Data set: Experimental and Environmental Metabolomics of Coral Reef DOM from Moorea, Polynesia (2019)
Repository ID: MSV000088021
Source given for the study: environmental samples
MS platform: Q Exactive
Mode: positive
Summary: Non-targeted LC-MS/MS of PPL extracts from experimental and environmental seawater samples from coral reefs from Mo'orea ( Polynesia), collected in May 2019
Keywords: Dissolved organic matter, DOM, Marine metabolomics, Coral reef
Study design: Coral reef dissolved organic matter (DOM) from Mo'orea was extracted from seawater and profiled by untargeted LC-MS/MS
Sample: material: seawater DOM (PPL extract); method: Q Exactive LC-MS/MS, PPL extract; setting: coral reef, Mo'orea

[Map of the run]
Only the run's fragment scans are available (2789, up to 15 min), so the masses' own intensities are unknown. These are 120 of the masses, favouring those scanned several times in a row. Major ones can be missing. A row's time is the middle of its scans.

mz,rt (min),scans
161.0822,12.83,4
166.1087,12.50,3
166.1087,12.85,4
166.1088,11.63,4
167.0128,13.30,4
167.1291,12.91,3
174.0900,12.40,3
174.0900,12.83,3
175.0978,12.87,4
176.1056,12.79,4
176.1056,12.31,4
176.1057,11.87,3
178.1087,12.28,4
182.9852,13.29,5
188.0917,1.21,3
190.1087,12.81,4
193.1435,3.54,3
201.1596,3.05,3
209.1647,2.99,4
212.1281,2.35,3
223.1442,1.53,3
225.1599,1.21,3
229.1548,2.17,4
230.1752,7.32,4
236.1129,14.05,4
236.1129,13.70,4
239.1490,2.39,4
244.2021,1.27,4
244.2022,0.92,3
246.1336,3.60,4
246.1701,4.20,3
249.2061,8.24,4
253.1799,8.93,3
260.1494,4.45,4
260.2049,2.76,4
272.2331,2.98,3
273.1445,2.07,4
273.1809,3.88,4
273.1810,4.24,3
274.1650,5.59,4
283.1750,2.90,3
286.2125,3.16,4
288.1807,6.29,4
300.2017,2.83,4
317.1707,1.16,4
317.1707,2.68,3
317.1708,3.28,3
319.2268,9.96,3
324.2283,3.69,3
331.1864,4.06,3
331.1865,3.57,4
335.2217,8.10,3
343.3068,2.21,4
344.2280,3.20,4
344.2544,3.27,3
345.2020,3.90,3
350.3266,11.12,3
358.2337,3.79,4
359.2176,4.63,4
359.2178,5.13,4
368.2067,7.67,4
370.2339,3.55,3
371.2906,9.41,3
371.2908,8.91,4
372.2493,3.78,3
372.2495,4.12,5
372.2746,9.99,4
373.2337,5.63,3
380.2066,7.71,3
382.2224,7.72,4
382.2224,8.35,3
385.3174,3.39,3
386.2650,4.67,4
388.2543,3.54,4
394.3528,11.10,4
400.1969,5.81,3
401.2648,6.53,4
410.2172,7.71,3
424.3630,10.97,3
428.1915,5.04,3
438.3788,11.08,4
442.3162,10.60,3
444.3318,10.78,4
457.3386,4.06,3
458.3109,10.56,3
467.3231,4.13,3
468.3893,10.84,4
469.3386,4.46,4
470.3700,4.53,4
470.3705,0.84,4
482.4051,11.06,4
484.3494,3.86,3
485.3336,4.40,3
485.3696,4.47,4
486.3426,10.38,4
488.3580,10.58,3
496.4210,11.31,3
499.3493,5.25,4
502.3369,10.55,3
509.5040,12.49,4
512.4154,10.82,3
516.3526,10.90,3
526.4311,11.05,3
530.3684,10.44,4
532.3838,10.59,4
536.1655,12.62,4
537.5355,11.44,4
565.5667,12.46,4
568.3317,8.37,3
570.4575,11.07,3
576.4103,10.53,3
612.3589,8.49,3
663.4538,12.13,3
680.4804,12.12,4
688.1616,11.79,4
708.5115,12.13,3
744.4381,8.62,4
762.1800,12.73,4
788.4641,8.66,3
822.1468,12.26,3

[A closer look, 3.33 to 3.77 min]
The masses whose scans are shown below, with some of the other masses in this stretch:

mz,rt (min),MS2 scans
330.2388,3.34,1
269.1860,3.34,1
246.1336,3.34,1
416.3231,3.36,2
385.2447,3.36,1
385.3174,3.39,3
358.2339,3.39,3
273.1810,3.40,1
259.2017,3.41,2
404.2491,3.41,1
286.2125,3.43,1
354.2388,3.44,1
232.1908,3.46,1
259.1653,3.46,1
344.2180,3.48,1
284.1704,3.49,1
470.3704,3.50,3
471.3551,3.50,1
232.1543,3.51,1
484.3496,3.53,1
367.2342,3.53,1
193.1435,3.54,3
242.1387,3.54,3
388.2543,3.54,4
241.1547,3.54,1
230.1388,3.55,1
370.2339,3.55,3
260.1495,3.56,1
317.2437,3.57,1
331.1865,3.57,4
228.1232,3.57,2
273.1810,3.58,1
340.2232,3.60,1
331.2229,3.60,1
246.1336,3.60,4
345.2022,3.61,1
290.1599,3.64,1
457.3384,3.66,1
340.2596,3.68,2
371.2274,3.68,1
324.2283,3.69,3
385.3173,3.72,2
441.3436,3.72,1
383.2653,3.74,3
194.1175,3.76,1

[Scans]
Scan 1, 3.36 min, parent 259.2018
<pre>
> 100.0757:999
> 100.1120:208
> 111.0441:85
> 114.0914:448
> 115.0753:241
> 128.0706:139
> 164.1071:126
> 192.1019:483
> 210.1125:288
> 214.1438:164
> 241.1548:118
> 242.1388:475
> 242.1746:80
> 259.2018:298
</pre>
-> C13H27N2O3+; most likely C13H26N2O3 as [M+H]+. No structure assigned. Confidence 0.94. Class: Fatty Acyls.
Assigned peaks:
m/z 259.2018 C13H27N2O3+ precursor
m/z 242.1746 C13H24NO3+ (loss of NH3)
m/z 214.1438 C11H20NO3+ (loss of C2H7N)
m/z 164.1071 C10H14NO+
m/z 128.0706 C6H10NO2+ (loss of C7H17NO)
m/z 115.0753 C6H11O2+ (loss of C7H16N2O)
m/z 114.0914 C6H12NO+ (loss of C7H15NO2)
m/z 111.0441 C6H7O2+
m/z 100.1120 C6H14N+ (loss of C7H13NO3)
m/z 100.0757 C5H10NO+ (loss of C8H17NO2)

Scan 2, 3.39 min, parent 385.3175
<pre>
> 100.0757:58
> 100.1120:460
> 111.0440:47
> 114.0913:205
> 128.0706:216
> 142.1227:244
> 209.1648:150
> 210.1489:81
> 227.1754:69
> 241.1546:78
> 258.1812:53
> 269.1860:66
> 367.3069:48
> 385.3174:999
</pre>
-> C20H41N4O3+; most likely C20H40N4O3 as [M+H]+. No structure assigned. Confidence 0.95. Class: Carboxylic acids and derivatives.
Ranked candidates for C20H40N4O3 [M+H]+:
CC(=O)NCCCCCCNC(=O)CCCCC(=O)NCCCCCCN (in silico), p=19%
other, p=81%
Assigned peaks:
m/z 385.3174 C20H41N4O3+ precursor
m/z 367.3069 C20H39N4O2+ (loss of H2O)
m/z 269.1860 C14H25N2O3+ (loss of C6H16N2)
m/z 258.1812 C12H24N3O3+ (loss of C8H17N)
m/z 241.1546 C12H21N2O3+ (loss of C8H20N2)
m/z 227.1754 C12H23N2O2+ (loss of C8H18N2O)
m/z 210.1489 C12H20NO2+ (loss of C8H21N3O)
m/z 209.1648 C12H21N2O+ (loss of C8H20N2O2)
m/z 142.1227 C8H16NO+
m/z 128.0706 C6H10NO2+
m/z 114.0913 C6H12NO+
m/z 111.0440 C6H7O2+
m/z 100.1120 C6H14N+
m/z 100.0757 C5H10NO+

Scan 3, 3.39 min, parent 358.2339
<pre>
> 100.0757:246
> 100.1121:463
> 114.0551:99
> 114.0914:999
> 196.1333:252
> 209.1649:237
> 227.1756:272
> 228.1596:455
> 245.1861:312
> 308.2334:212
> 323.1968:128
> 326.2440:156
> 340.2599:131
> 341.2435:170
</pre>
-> Ion formula probably C17H32N3O5+. Confidence 0.82.
Assigned peaks:
m/z 323.1968 C17H27N2O4+ (loss of H2O + NH3)
m/z 245.1861 C12H25N2O3+ (loss of C5H7NO2)
m/z 228.1596 C12H22NO3+ (loss of C5H10N2O2)
m/z 227.1756 C12H23N2O2+ (loss of C5H9NO3)
m/z 209.1649 C12H21N2O+ (loss of C5H11NO4)
m/z 196.1333 C11H18NO2+ (loss of C6H14N2O3)
m/z 114.0914 C6H12NO+
m/z 114.0551 C5H8NO2+
m/z 100.1121 C6H14N+
m/z 100.0757 C5H10NO+

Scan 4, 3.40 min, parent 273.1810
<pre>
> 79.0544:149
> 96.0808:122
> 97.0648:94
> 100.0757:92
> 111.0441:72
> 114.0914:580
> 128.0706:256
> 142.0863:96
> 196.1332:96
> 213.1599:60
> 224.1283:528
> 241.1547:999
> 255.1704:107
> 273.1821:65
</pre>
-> C13H25N2O4+; most likely C13H24N2O4 as [M+H]+. No structure assigned. Confidence 0.97.
Assigned peaks:
m/z 273.1821 C13H25N2O4+ precursor
m/z 255.1704 C13H23N2O3+ (loss of H2O)
m/z 241.1547 C12H21N2O3+ (loss of CH4O)
m/z 224.1283 C12H18NO3+
m/z 213.1599 C11H21N2O2+ (loss of C2H4O2)
m/z 196.1332 C11H18NO2+ (loss of C2H7NO2)
m/z 142.0863 C7H12NO2+ (loss of C6H13NO2)
m/z 128.0706 C6H10NO2+ (loss of C7H15NO2)
m/z 114.0914 C6H12NO+ (loss of C7H13NO3)
m/z 111.0441 C6H7O2+ (loss of C7H18N2O2)
m/z 100.0757 C5H10NO+ (loss of C8H15NO3)
m/z 97.0648 C6H9O+ (loss of C7H16N2O3)
m/z 96.0808 C6H10N+ (loss of C7H15NO4)
m/z 79.0544 C6H7+ (loss of C7H18N2O4)

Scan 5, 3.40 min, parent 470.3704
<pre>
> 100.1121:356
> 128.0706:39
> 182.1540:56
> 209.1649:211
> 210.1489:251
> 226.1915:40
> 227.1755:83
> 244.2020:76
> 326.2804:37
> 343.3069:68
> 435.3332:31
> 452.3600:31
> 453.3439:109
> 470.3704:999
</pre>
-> C24H48N5O4+; most likely C24H47N5O4 as [M+H]+. No structure assigned. Confidence 0.99.
Assigned peaks:
m/z 470.3704 C24H48N5O4+ precursor
m/z 453.3439 C24H45N4O4+ (loss of NH3)
m/z 452.3600 C24H46N5O3+ (loss of H2O)
m/z 435.3332 C24H43N4O3+ (loss of H2O + NH3)
m/z 343.3069 C18H39N4O2+ (loss of C6H9NO2)
m/z 326.2804 C18H36N3O2+ (loss of C6H12N2O2)
m/z 244.2020 C12H26N3O2+
m/z 227.1755 C12H23N2O2+
m/z 226.1915 C12H24N3O+
m/z 210.1489 C12H20NO2+
m/z 209.1649 C12H21N2O+
m/z 182.1540 C11H20NO+
m/z 128.0706 C6H10NO2+
m/z 100.1121 C6H14N+

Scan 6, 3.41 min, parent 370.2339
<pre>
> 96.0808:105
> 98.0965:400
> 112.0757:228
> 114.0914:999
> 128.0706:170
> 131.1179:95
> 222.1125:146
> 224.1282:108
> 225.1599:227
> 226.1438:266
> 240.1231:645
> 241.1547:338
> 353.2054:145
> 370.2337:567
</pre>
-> Ion formula probably C18H32N3O5+. Confidence 0.90.
Assigned peaks:
m/z 370.2337 C18H32N3O5+ precursor
m/z 241.1547 C12H21N2O3+ (loss of C6H11NO2)
m/z 240.1231 C12H18NO4+ (loss of C6H14N2O)
m/z 226.1438 C12H20NO3+ (loss of C6H12N2O2)
m/z 225.1599 C12H21N2O2+ (loss of C6H11NO3)
m/z 224.1282 C12H18NO3+ (loss of C6H14N2O2)
m/z 222.1125 C12H16NO3+ (loss of C6H16N2O2)
m/z 131.1179 C6H15N2O+
m/z 128.0706 C6H10NO2+
m/z 114.0914 C6H12NO+
m/z 112.0757 C6H10NO+
m/z 98.0965 C6H12N+
m/z 96.0808 C6H10N+

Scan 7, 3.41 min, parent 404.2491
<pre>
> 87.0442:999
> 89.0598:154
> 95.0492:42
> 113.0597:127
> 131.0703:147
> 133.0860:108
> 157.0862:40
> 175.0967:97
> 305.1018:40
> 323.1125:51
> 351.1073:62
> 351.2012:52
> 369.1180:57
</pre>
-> Ion formula probably C16H38NO10+. This ion alone may not settle the call. Confidence 0.88.
Assigned peaks:
m/z 351.2012 C16H31O8+ (loss of 2 H2O + NH3)
m/z 175.0967 C8H15O4+
m/z 157.0862 C8H13O3+
m/z 133.0860 C6H13O3+
m/z 131.0703 C6H11O3+
m/z 113.0597 C6H9O2+
m/z 95.0492 C6H7O+
m/z 89.0598 C4H9O2+
m/z 87.0442 C4H7O2+

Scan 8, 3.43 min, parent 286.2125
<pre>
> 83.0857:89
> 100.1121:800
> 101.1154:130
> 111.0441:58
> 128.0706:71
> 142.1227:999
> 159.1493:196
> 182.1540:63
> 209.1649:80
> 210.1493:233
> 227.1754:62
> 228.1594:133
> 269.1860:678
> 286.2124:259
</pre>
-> C14H28N3O3+; most likely C14H27N3O3 as [M+H]+. No structure assigned. Confidence 0.82.
Ranked candidates for C14H27N3O3 [M+H]+:
CC(=O)NCCCCCCNC(=O)CCCCC(N)=O (in silico), p=19%
other, p=81%
Assigned peaks:
m/z 286.2124 C14H28N3O3+ precursor
m/z 269.1860 C14H25N2O3+ (loss of NH3)
m/z 228.1594 C12H22NO3+ (loss of C2H6N2)
m/z 227.1754 C12H23N2O2+ (loss of C2H5NO)
m/z 210.1493 C12H20NO2+ (loss of C2H8N2O)
m/z 209.1649 C12H21N2O+ (loss of C2H7NO2)
m/z 182.1540 C11H20NO+ (loss of C3H8N2O2)
m/z 159.1493 C8H19N2O+ (loss of C6H9NO2)
m/z 142.1227 C8H16NO+ (loss of C6H12N2O2)
m/z 128.0706 C6H10NO2+ (loss of C8H18N2O)
m/z 111.0441 C6H7O2+ (loss of C8H21N3O)
m/z 100.1121 C6H14N+ (loss of C8H14N2O3)
m/z 83.0857 C6H11+

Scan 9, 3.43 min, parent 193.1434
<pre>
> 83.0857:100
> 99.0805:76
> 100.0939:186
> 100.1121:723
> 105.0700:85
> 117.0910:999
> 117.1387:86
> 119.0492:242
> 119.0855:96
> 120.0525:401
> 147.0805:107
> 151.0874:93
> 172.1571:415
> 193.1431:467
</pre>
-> C9H21O4+; most likely C9H20O4 as [M+H]+. No structure assigned. Some main peaks are unassigned, so the spectrum may be mixed.

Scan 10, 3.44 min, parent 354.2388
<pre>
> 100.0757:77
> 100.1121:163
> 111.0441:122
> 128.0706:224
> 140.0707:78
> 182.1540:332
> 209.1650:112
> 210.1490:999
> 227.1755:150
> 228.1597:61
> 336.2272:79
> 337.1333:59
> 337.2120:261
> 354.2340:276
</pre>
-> Ion formula C18H32N3O4+; adduct and structure open. Confidence 0.99.
Assigned peaks:
m/z 337.2120 C18H29N2O4+ (loss of NH3)
m/z 228.1597 C12H22NO3+ (loss of C6H10N2O)
m/z 227.1755 C12H23N2O2+ (loss of C6H9NO2)
m/z 210.1490 C12H20NO2+ (loss of C6H12N2O2)
m/z 209.1650 C12H21N2O+ (loss of C6H11NO3)
m/z 182.1540 C11H20NO+ (loss of C7H12N2O3)
m/z 140.0707 C7H10NO2+
m/z 128.0706 C6H10NO2+
m/z 111.0441 C6H7O2+
m/z 100.1121 C6H14N+
m/z 100.0757 C5H10NO+

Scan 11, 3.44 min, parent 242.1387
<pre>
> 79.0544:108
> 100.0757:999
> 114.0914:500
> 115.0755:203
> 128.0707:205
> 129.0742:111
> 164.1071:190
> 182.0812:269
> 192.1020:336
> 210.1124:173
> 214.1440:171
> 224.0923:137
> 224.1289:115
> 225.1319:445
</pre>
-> Ion formula C12H20NO4+; adduct and structure open. Confidence 1.00.
Assigned peaks:
m/z 224.1289 C12H18NO3+ (loss of H2O)
m/z 214.1440 C11H20NO3+ (loss of CO)
m/z 210.1124 C11H16NO3+ (loss of CH4O)
m/z 192.1020 C11H14NO2+
m/z 182.0812 C9H12NO3+ (loss of C3H8O)
m/z 164.1071 C10H14NO+ (loss of C2H6O3)
m/z 128.0707 C6H10NO2+ (loss of C6H10O2)
m/z 115.0755 C6H11O2+ (loss of C6H9NO2)
m/z 114.0914 C6H12NO+ (loss of C6H8O3)
m/z 100.0757 C5H10NO+ (loss of C7H10O3)
m/z 79.0544 C6H7+ (loss of C6H13NO4)

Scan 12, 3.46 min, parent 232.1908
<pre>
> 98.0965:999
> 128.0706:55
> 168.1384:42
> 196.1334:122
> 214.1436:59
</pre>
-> C12H26NO3+; most likely C12H25NO3 as [M+H]+. No structure assigned. Confidence 0.78.
Assigned peaks:
m/z 168.1384 C10H18NO+
m/z 98.0965 C6H12N+ (loss of C6H14O3)

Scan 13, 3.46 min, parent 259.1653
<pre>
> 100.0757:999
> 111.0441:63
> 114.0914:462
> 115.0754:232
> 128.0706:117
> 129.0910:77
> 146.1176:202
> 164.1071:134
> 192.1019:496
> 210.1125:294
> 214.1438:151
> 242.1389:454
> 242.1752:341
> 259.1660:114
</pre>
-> C12H23N2O4+; most likely C12H22N2O4 as [M+H]+. No structure assigned. Confidence 0.88.
Assigned peaks:
m/z 259.1660 C12H23N2O4+ precursor
m/z 242.1389 C12H20NO4+ (loss of NH3)
m/z 214.1438 C11H20NO3+ (loss of CH3NO)
m/z 210.1125 C11H16NO3+
m/z 192.1019 C11H14NO2+
m/z 164.1071 C10H14NO+
m/z 146.1176 C7H16NO2+ (loss of C5H7NO2)
m/z 129.0910 C7H13O2+ (loss of C5H10N2O2)
m/z 128.0706 C6H10NO2+ (loss of C6H13NO2)
m/z 115.0754 C6H11O2+ (loss of C6H12N2O2)
m/z 114.0914 C6H12NO+ (loss of C6H11NO3)
m/z 111.0441 C6H7O2+ (loss of C6H16N2O2)
m/z 100.0757 C5H10NO+ (loss of C7H13NO3)

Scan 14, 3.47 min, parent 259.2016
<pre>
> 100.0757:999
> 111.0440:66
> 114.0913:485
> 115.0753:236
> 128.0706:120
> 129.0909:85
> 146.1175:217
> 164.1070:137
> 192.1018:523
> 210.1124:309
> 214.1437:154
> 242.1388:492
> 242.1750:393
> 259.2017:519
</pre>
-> C13H27N2O3+; most likely C13H26N2O3 as [M+H]+. No structure assigned. Confidence 0.96. Class: Fatty Acyls.
Assigned peaks:
m/z 259.2017 C13H27N2O3+ precursor
m/z 242.1750 C13H24NO3+ (loss of NH3)
m/z 214.1437 C11H20NO3+ (loss of C2H7N)
m/z 164.1070 C10H14NO+
m/z 146.1175 C7H16NO2+ (loss of C6H11NO)
m/z 129.0909 C7H13O2+ (loss of C6H14N2O)
m/z 128.0706 C6H10NO2+ (loss of C7H17NO)
m/z 115.0753 C6H11O2+ (loss of C7H16N2O)
m/z 114.0913 C6H12NO+ (loss of C7H15NO2)
m/z 111.0440 C6H7O2+
m/z 100.0757 C5H10NO+ (loss of C8H17NO2)

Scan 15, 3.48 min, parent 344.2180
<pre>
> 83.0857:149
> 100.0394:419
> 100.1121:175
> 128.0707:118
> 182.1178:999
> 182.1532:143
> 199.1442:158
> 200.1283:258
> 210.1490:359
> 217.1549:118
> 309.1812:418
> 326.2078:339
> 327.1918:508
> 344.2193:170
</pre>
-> C16H30N3O5+; most likely C16H29N3O5 as [M+H]+. No structure assigned. Confidence 0.95.
Assigned peaks:
m/z 344.2193 C16H30N3O5+ precursor
m/z 327.1918 C16H27N2O5+ (loss of NH3)
m/z 326.2078 C16H28N3O4+ (loss of H2O)
m/z 309.1812 C16H25N2O4+ (loss of H2O + NH3)
m/z 217.1549 C10H21N2O3+ (loss of C6H9NO2)
m/z 210.1490 C12H20NO2+ (loss of C4H10N2O3)
m/z 200.1283 C10H18NO3+ (loss of C6H12N2O2)
m/z 199.1442 C10H19N2O2+ (loss of C6H11NO3)
m/z 182.1532 C11H20NO+ (loss of C5H10N2O4)
m/z 182.1178 C10H16NO2+ (loss of C6H14N2O3)
m/z 128.0707 C6H10NO2+
m/z 100.1121 C6H14N+
m/z 100.0394 C4H6NO2+
m/z 83.0857 C6H11+

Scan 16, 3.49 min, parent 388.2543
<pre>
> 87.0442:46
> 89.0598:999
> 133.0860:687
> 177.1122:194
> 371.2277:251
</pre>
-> Likely Octaethylene glycol, OCCOCCOCCOCCOCCOCCOCCOCCO (C16H34O9, [M+NH4]+). Confidence 0.90. Class: Organooxygen compounds.
Ranked candidates for C16H34O9 [M+NH4]+:
Octaethylene glycol, OCCOCCOCCOCCOCCOCCOCCOCCO, p=90%
other, p=10%
Assigned peaks:
m/z 371.2277 C16H35O9+ (loss of NH3)
m/z 177.1122 C8H17O4+ (*CCOCCOCCOCCO)
m/z 133.0860 C6H13O3+ (*CCOCCOCCO)
m/z 89.0598 C4H9O2+ (*CCOCCO)
m/z 87.0442 C4H7O2+

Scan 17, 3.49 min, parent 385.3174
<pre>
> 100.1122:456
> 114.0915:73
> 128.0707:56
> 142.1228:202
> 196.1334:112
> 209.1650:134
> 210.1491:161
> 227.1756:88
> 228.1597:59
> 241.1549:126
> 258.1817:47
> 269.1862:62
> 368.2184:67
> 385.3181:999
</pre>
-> C20H41N4O3+; most likely C20H40N4O3 as [M+H]+. No structure assigned. Confidence 0.95. Class: Carboxylic acids and derivatives.
Ranked candidates for C20H40N4O3 [M+H]+:
CC(=O)NCCCCCCNC(=O)CCCCC(=O)NCCCCCCN (in silico), p=19%
other, p=81%
Assigned peaks:
m/z 385.3181 C20H41N4O3+ precursor
m/z 269.1862 C14H25N2O3+ (loss of C6H16N2)
m/z 258.1817 C12H24N3O3+ (loss of C8H17N)
m/z 241.1549 C12H21N2O3+ (loss of C8H20N2)
m/z 228.1597 C12H22NO3+ (loss of C8H19N3)
m/z 227.1756 C12H23N2O2+ (loss of C8H18N2O)
m/z 210.1491 C12H20NO2+ (loss of C8H21N3O)
m/z 209.1650 C12H21N2O+ (loss of C8H20N2O2)
m/z 196.1334 C11H18NO2+ (loss of C9H23N3O)
m/z 142.1228 C8H16NO+
m/z 128.0707 C6H10NO2+
m/z 114.0915 C6H12NO+
m/z 100.1122 C6H14N+

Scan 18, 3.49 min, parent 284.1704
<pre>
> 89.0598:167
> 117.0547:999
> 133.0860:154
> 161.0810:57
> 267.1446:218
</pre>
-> [M+NH4]+ of C11H22O7; best candidate, uncertain: COC(=O)COCCOCCOCCOCCO. Confidence 0.69. Class: Carboxylic acids and derivatives.
Ranked candidates for C11H22O7 [M+NH4]+:
COC(=O)COCCOCCOCCOCCO, p=69%
other, p=31%
Assigned peaks:
m/z 267.1446 C11H23O7+ (loss of NH3)
m/z 133.0860 C6H13O3+ (loss of C5H13NO4)
m/z 117.0547 C5H9O3+
m/z 89.0598 C4H9O2+ (loss of C7H17NO5)

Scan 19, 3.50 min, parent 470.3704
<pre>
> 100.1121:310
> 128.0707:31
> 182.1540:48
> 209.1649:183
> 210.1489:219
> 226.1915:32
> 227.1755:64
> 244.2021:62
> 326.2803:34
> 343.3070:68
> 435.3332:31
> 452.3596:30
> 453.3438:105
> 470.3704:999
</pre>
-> C24H48N5O4+; most likely C24H47N5O4 as [M+H]+. No structure assigned. Confidence 0.99.
Assigned peaks:
m/z 470.3704 C24H48N5O4+ precursor
m/z 453.3438 C24H45N4O4+ (loss of NH3)
m/z 452.3596 C24H46N5O3+ (loss of H2O)
m/z 435.3332 C24H43N4O3+ (loss of H2O + NH3)
m/z 343.3070 C18H39N4O2+ (loss of C6H9NO2)
m/z 326.2803 C18H36N3O2+ (loss of C6H12N2O2)
m/z 244.2021 C12H26N3O2+
m/z 227.1755 C12H23N2O2+
m/z 226.1915 C12H24N3O+
m/z 210.1489 C12H20NO2+
m/z 209.1649 C12H21N2O+
m/z 182.1540 C11H20NO+
m/z 128.0707 C6H10NO2+
m/z 100.1121 C6H14N+

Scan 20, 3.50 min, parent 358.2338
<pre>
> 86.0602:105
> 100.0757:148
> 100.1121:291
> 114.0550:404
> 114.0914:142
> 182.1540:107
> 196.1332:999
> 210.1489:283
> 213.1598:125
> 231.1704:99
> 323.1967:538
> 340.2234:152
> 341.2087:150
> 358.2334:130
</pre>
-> C17H32N3O5+; most likely C17H31N3O5 as [M+H]+. No structure assigned. Confidence 0.94.
Assigned peaks:
m/z 358.2334 C17H32N3O5+ precursor
m/z 340.2234 C17H30N3O4+ (loss of H2O)
m/z 323.1967 C17H27N2O4+ (loss of H2O + NH3)
m/z 231.1704 C11H23N2O3+ (loss of C6H9NO2)
m/z 213.1598 C11H21N2O2+ (loss of C6H11NO3)
m/z 210.1489 C12H20NO2+ (loss of C5H12N2O3)
m/z 196.1332 C11H18NO2+ (loss of C6H14N2O3)
m/z 182.1540 C11H20NO+ (loss of C6H12N2O4)
m/z 114.0914 C6H12NO+
m/z 114.0550 C5H8NO2+
m/z 100.1121 C6H14N+
m/z 100.0757 C5H10NO+
m/z 86.0602 C4H8NO+

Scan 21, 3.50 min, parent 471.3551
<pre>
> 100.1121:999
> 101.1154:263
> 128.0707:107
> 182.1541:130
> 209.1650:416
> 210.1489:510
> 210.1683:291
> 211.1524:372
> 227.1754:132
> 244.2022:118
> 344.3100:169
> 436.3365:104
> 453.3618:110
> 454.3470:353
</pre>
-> Low-mass fragments fit 128.0707 C6H10NO2+, 100.1121 C6H14N+. Formula: undetermined. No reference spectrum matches.

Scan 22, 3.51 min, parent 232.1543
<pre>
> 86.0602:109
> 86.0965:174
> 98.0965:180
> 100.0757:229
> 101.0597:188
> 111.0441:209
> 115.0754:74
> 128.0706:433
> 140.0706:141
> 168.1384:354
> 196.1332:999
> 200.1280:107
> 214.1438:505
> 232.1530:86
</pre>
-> Ion formula C11H22NO4+; adduct and structure open. Confidence 1.00.
Assigned peaks:
m/z 232.1530 C11H22NO4+ precursor
m/z 214.1438 C11H20NO3+ (loss of H2O)
m/z 200.1280 C10H18NO3+ (loss of CH4O)
m/z 196.1332 C11H18NO2+ (loss of 2 H2O)
m/z 168.1384 C10H18NO+ (loss of CH2O2 + H2O)
m/z 128.0706 C6H10NO2+ (loss of C5H12O2)
m/z 115.0754 C6H11O2+ (loss of C5H11NO2)
m/z 111.0441 C6H7O2+
m/z 101.0597 C5H9O2+ (loss of C6H13NO2)
m/z 100.0757 C5H10NO+ (loss of C6H12O3)
m/z 98.0965 C6H12N+ (loss of C5H10O4)
m/z 86.0965 C5H12N+ (loss of C6H10O4)
m/z 86.0602 C4H8NO+ (loss of C7H14O3)

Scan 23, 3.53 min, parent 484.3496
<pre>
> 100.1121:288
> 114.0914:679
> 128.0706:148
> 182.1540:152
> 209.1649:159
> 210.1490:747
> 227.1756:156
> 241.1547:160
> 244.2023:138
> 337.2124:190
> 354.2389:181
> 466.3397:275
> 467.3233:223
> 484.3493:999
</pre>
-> C24H46N5O5+; most likely C24H45N5O5 as [M+H]+. No structure assigned. Confidence 0.98.
Assigned peaks:
m/z 484.3493 C24H46N5O5+ precursor
m/z 467.3233 C24H43N4O5+ (loss of NH3)
m/z 466.3397 C24H44N5O4+ (loss of H2O)
m/z 354.2389 C18H32N3O4+ (loss of C6H14N2O)
m/z 337.2124 C18H29N2O4+ (loss of C6H17N3O)
m/z 244.2023 C12H26N3O2+
m/z 241.1547 C12H21N2O3+
m/z 227.1756 C12H23N2O2+
m/z 210.1490 C12H20NO2+
m/z 209.1649 C12H21N2O+
m/z 182.1540 C11H20NO+
m/z 128.0706 C6H10NO2+
m/z 114.0914 C6H12NO+
m/z 100.1121 C6H14N+

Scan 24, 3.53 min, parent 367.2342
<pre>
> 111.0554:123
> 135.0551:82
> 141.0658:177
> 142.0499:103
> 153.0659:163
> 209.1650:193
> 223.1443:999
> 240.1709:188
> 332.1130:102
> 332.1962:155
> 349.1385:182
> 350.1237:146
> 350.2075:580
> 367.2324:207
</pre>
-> C18H31N4O4+; most likely C18H30N4O4 as [M+H]+. No structure assigned. Confidence 0.72.
Assigned peaks:
m/z 367.2324 C18H31N4O4+ precursor
m/z 350.2075 C18H28N3O4+ (loss of NH3)
m/z 332.1962 C18H26N3O3+ (loss of H2O + NH3)
m/z 240.1709 C12H22N3O2+ (loss of C6H9NO2)
m/z 223.1443 C12H19N2O2+ (loss of C6H12N2O2)
m/z 209.1650 C12H21N2O+ (loss of C6H10N2O3)
m/z 153.0659 C7H9N2O2+
m/z 142.0499 C6H8NO3+
m/z 141.0658 C6H9N2O2+
m/z 135.0551 C7H7N2O+
m/z 111.0554 C5H7N2O+

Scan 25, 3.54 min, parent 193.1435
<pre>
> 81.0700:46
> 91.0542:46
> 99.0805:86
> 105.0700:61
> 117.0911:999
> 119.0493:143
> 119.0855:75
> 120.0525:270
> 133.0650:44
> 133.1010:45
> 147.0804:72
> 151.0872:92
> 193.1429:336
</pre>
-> C9H21O4+; most likely C9H20O4 as [M+H]+. No structure assigned. Confidence 0.94. Class: Organooxygen compounds.
Ranked candidates for C9H20O4 [M+H]+:
3-[3-(3-hydroxypropoxy)propoxy]propan-1-ol, OCCCOCCCOCCCO, p=6%
1-[2-(2-hydroxypropoxy)propoxy]propan-2-ol, CC(O)COCC(C)OCC(C)O, p=6%
2-[2-(2-hydroxypropoxy)propoxy]propan-1-ol, CC(O)COC(C)COC(C)CO, p=4%
2-[1-(2-hydroxypropoxy)propan-2-yloxy]propan-1-ol, CC(O)COCC(C)OC(C)CO, p=4%
other, p=80%
Assigned peaks:
m/z 193.1429 C9H21O4+ precursor
m/z 117.0911 C6H13O2+ (loss of C3H8O2)
m/z 105.0700 C8H9+
m/z 99.0805 C6H11O+
m/z 91.0542 C7H7+
m/z 81.0700 C6H9+

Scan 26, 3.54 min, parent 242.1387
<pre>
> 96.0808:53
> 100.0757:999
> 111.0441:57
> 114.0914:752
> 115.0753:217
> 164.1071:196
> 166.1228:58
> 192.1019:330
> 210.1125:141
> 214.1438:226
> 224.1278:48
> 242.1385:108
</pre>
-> Ion formula C12H20NO4+; adduct and structure open. Confidence 1.00.
Assigned peaks:
m/z 242.1385 C12H20NO4+ precursor
m/z 224.1278 C12H18NO3+ (loss of H2O)
m/z 214.1438 C11H20NO3+ (loss of CO)
m/z 210.1125 C11H16NO3+ (loss of CH4O)
m/z 192.1019 C11H14NO2+
m/z 166.1228 C10H16NO+ (loss of C2H4O3)
m/z 164.1071 C10H14NO+ (loss of C2H6O3)
m/z 115.0753 C6H11O2+ (loss of C6H9NO2)
m/z 114.0914 C6H12NO+ (loss of C6H8O3)
m/z 111.0441 C6H7O2+ (loss of C6H13NO2)
m/z 100.0757 C5H10NO+ (loss of C7H10O3)
m/z 96.0808 C6H10N+ (loss of C6H10O4)

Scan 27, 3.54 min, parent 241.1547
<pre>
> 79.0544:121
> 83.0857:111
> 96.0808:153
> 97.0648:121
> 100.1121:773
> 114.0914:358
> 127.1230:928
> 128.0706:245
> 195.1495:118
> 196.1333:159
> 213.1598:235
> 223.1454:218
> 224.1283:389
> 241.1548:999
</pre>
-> Ion formula C12H21N2O3+; adduct and structure open. Confidence 0.99.
Assigned peaks:
m/z 241.1548 C12H21N2O3+ precursor
m/z 224.1283 C12H18NO3+ (loss of NH3)
m/z 213.1598 C11H21N2O2+ (loss of CO)
m/z 196.1333 C11H18NO2+ (loss of CH3NO)
m/z 195.1495 C11H19N2O+ (loss of CH2O2)
m/z 128.0706 C6H10NO2+ (loss of C6H11NO)
m/z 127.1230 C7H15N2+ (loss of C5H6O3)
m/z 114.0914 C6H12NO+ (loss of C6H9NO2)
m/z 100.1121 C6H14N+ (loss of C6H7NO3)
m/z 97.0648 C6H9O+ (loss of C6H12N2O2)
m/z 96.0808 C6H10N+ (loss of C6H11NO3)
m/z 83.0857 C6H11+ (loss of C6H10N2O3)
m/z 79.0544 C6H7+ (loss of C6H14N2O3)

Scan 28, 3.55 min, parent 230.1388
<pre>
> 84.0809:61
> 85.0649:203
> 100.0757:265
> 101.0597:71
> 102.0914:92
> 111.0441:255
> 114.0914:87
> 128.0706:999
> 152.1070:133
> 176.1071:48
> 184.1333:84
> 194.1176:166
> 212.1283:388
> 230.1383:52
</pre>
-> C11H20NO4+; most likely C11H19NO4 as [M+H]+. No structure assigned. Confidence 0.79.
Assigned peaks:
m/z 230.1383 C11H20NO4+ precursor
m/z 212.1283 C11H18NO3+ (loss of H2O)
m/z 194.1176 C11H16NO2+ (loss of 2 H2O)
m/z 184.1333 C10H18NO2+ (loss of CH2O2)
m/z 176.1071 C11H14NO+ (loss of 3 H2O)
m/z 152.1070 C9H14NO+ (loss of C2H6O3)
m/z 128.0706 C6H10NO2+ (loss of C5H10O2)
m/z 114.0914 C6H12NO+ (loss of C5H8O3)
m/z 111.0441 C6H7O2+ (loss of C5H13NO2)
m/z 102.0914 C5H12NO+ (loss of C6H8O3)
m/z 101.0597 C5H9O2+ (loss of C6H11NO2)
m/z 100.0757 C5H10NO+ (loss of C6H10O3)
m/z 85.0649 C5H9O+ (loss of C6H11NO3)
m/z 84.0809 C5H10N+ (loss of C6H10O4)

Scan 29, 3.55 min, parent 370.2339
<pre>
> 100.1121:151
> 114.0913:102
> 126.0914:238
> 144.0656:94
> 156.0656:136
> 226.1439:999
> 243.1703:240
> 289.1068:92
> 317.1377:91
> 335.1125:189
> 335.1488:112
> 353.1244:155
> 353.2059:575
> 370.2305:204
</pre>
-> Ion formula C18H32N3O5+; adduct and structure open. Confidence 0.91.
Assigned peaks:
m/z 370.2305 C18H32N3O5+ precursor
m/z 243.1703 C12H23N2O3+ (loss of C6H9NO2)
m/z 226.1439 C12H20NO3+ (loss of C6H12N2O2)
m/z 156.0656 C7H10NO3+
m/z 144.0656 C6H10NO3+
m/z 126.0914 C7H12NO+
m/z 114.0913 C6H12NO+
m/z 100.1121 C6H14N+

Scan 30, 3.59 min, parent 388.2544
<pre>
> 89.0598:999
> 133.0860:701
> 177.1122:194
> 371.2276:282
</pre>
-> [M+NH4]+ of C16H34O9: Octaethylene glycol, OCCOCCOCCOCCOCCOCCOCCOCCO. Confidence 0.90. Class: Organooxygen compounds.
Ranked candidates for C16H34O9 [M+NH4]+:
Octaethylene glycol, OCCOCCOCCOCCOCCOCCOCCOCCO, p=90%
other, p=10%
Assigned peaks:
m/z 371.2276 C16H35O9+ (loss of NH3)
m/z 177.1122 C8H17O4+ (*CCOCCOCCOCCO)
m/z 133.0860 C6H13O3+ (*CCOCCOCCO)
m/z 89.0598 C4H9O2+ (*CCOCCO)

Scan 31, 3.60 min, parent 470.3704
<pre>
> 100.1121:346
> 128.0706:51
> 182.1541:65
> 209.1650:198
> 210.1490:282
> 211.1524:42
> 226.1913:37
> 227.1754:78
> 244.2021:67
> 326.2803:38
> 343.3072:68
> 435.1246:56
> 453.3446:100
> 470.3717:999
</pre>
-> C24H48N5O4+; most likely C24H47N5O4 as [M+H]+. No structure assigned. Confidence 0.96.
Assigned peaks:
m/z 470.3717 C24H48N5O4+ precursor
m/z 453.3446 C24H45N4O4+ (loss of NH3)
m/z 343.3072 C18H39N4O2+ (loss of C6H9NO2)
m/z 326.2803 C18H36N3O2+ (loss of C6H12N2O2)
m/z 244.2021 C12H26N3O2+
m/z 227.1754 C12H23N2O2+
m/z 226.1913 C12H24N3O+
m/z 210.1490 C12H20NO2+
m/z 209.1650 C12H21N2O+
m/z 182.1541 C11H20NO+
m/z 128.0706 C6H10NO2+
m/z 100.1121 C6H14N+

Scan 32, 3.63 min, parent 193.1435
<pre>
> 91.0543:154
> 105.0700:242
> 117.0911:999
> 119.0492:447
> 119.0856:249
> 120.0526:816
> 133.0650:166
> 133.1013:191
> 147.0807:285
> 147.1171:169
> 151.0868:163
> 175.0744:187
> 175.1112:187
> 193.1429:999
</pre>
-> C9H21O4+; most likely C9H20O4 as [M+H]+. No structure assigned.

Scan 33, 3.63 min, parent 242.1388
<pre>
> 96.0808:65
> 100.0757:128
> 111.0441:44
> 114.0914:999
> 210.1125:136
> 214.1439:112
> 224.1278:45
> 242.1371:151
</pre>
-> Ion formula C12H20NO4+; adduct and structure open. Confidence 1.00.
Assigned peaks:
m/z 242.1371 C12H20NO4+ precursor
m/z 224.1278 C12H18NO3+ (loss of H2O)
m/z 214.1439 C11H20NO3+ (loss of CO)
m/z 210.1125 C11H16NO3+ (loss of CH4O)
m/z 114.0914 C6H12NO+ (loss of C6H8O3)
m/z 111.0441 C6H7O2+ (loss of C6H13NO2)
m/z 100.0757 C5H10NO+ (loss of C7H10O3)
m/z 96.0808 C6H10N+ (loss of C6H10O4)

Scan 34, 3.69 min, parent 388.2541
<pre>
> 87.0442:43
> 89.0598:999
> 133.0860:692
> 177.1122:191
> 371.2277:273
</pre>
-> [M+NH4]+ of C16H34O9: Octaethylene glycol, OCCOCCOCCOCCOCCOCCOCCOCCO. Confidence 0.91. Class: Organooxygen compounds.
Ranked candidates for C16H34O9 [M+NH4]+:
Octaethylene glycol, OCCOCCOCCOCCOCCOCCOCCOCCO, p=91%
other, p=9%
Assigned peaks:
m/z 371.2277 C16H35O9+ (loss of NH3)
m/z 177.1122 C8H17O4+ (*CCOCCOCCOCCO)
m/z 133.0860 C6H13O3+ (*CCOCCOCCO)
m/z 89.0598 C4H9O2+ (*CCOCCO)
m/z 87.0442 C4H7O2+

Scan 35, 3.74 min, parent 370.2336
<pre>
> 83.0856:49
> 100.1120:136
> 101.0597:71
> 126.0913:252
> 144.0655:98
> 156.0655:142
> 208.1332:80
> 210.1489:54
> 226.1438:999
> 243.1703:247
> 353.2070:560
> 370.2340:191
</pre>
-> Ion formula C18H32N3O5+; adduct and structure open. Confidence 0.91.
Assigned peaks:
m/z 370.2340 C18H32N3O5+ precursor
m/z 353.2070 C18H29N2O5+ (loss of NH3)
m/z 243.1703 C12H23N2O3+ (loss of C6H9NO2)
m/z 226.1438 C12H20NO3+ (loss of C6H12N2O2)
m/z 210.1489 C12H20NO2+ (loss of C6H12N2O3)
m/z 208.1332 C12H18NO2+ (loss of C6H14N2O3)
m/z 156.0655 C7H10NO3+
m/z 144.0655 C6H10NO3+
m/z 126.0913 C7H12NO+
m/z 101.0597 C5H9O2+
m/z 100.1120 C6H14N+
m/z 83.0856 C6H11+

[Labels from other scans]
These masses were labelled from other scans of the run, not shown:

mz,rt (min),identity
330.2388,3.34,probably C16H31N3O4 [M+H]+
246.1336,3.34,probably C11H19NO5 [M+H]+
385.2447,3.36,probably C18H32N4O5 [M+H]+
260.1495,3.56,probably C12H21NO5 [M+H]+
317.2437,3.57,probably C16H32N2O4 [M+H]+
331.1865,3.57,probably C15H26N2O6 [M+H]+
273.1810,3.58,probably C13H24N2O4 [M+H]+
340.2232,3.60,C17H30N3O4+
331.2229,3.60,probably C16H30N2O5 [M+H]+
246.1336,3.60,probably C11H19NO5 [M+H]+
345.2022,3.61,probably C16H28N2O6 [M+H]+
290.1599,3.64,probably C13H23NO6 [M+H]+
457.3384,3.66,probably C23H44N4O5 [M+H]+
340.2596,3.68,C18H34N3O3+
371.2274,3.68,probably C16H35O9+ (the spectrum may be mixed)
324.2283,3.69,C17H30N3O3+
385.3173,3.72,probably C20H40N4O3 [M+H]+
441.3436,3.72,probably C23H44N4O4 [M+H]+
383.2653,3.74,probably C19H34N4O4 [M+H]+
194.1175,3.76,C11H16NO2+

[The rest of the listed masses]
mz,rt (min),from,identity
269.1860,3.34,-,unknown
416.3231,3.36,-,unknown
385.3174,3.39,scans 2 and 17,probably C20H40N4O3 [M+H]+
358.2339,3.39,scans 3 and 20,probably C17H31N3O5 [M+H]+
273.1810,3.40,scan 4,probably C13H24N2O4 [M+H]+
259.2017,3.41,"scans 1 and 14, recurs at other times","probably C13H26N2O3 [M+H]+ (perhaps background, or a peak's tail)"
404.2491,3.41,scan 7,tentatively C16H38NO10+
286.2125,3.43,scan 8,probably C14H27N3O3 [M+H]+
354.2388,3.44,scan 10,C18H32N3O4+
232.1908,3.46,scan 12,probably C12H25NO3 [M+H]+
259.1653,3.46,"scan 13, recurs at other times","probably C12H22N2O4 [M+H]+ (perhaps background, or a peak's tail)"
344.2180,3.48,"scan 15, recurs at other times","probably C16H29N3O5 [M+H]+ (perhaps background, or a peak's tail)"
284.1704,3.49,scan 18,"tentatively COC(=O)COCCOCCOCCOCCO, C11H22O7 [M+NH4]+, usually a lab contaminant"
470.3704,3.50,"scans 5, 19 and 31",probably C24H47N5O4 [M+H]+
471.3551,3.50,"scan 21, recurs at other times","unknown (perhaps background, or a peak's tail)"
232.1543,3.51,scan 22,C11H22NO4+
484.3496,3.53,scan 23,probably C24H45N5O5 [M+H]+
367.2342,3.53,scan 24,probably C18H30N4O4 [M+H]+
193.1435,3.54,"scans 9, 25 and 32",probably C9H20O4 [M+H]+ (the spectrum may be mixed)
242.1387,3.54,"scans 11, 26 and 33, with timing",probably [M+H-H2O]+ of the molecule that gives 260.1495 (C12H21NO5)
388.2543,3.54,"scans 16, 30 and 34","likely Octaethylene glycol, C16H34O9 [M+NH4]+, usually a lab contaminant"
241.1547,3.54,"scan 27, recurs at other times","C12H21N2O3+ (perhaps background, or a peak's tail)"
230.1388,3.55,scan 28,probably C11H19NO4 [M+H]+
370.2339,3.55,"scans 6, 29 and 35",tentatively C18H32N3O5+
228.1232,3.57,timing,probably [M+H-H2O]+ of the molecule that gives 246.1336 (C11H19NO5)

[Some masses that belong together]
- At 3.56 min, 2 masses probably come from one molecule, C12H21NO5: 260.1495 [M+H]+ and 242.1387 [M+H-H2O]+.
- At 3.60 min, 2 masses probably come from one molecule, C11H19NO5: 246.1336 [M+H]+ and 228.1232 [M+H-H2O]+.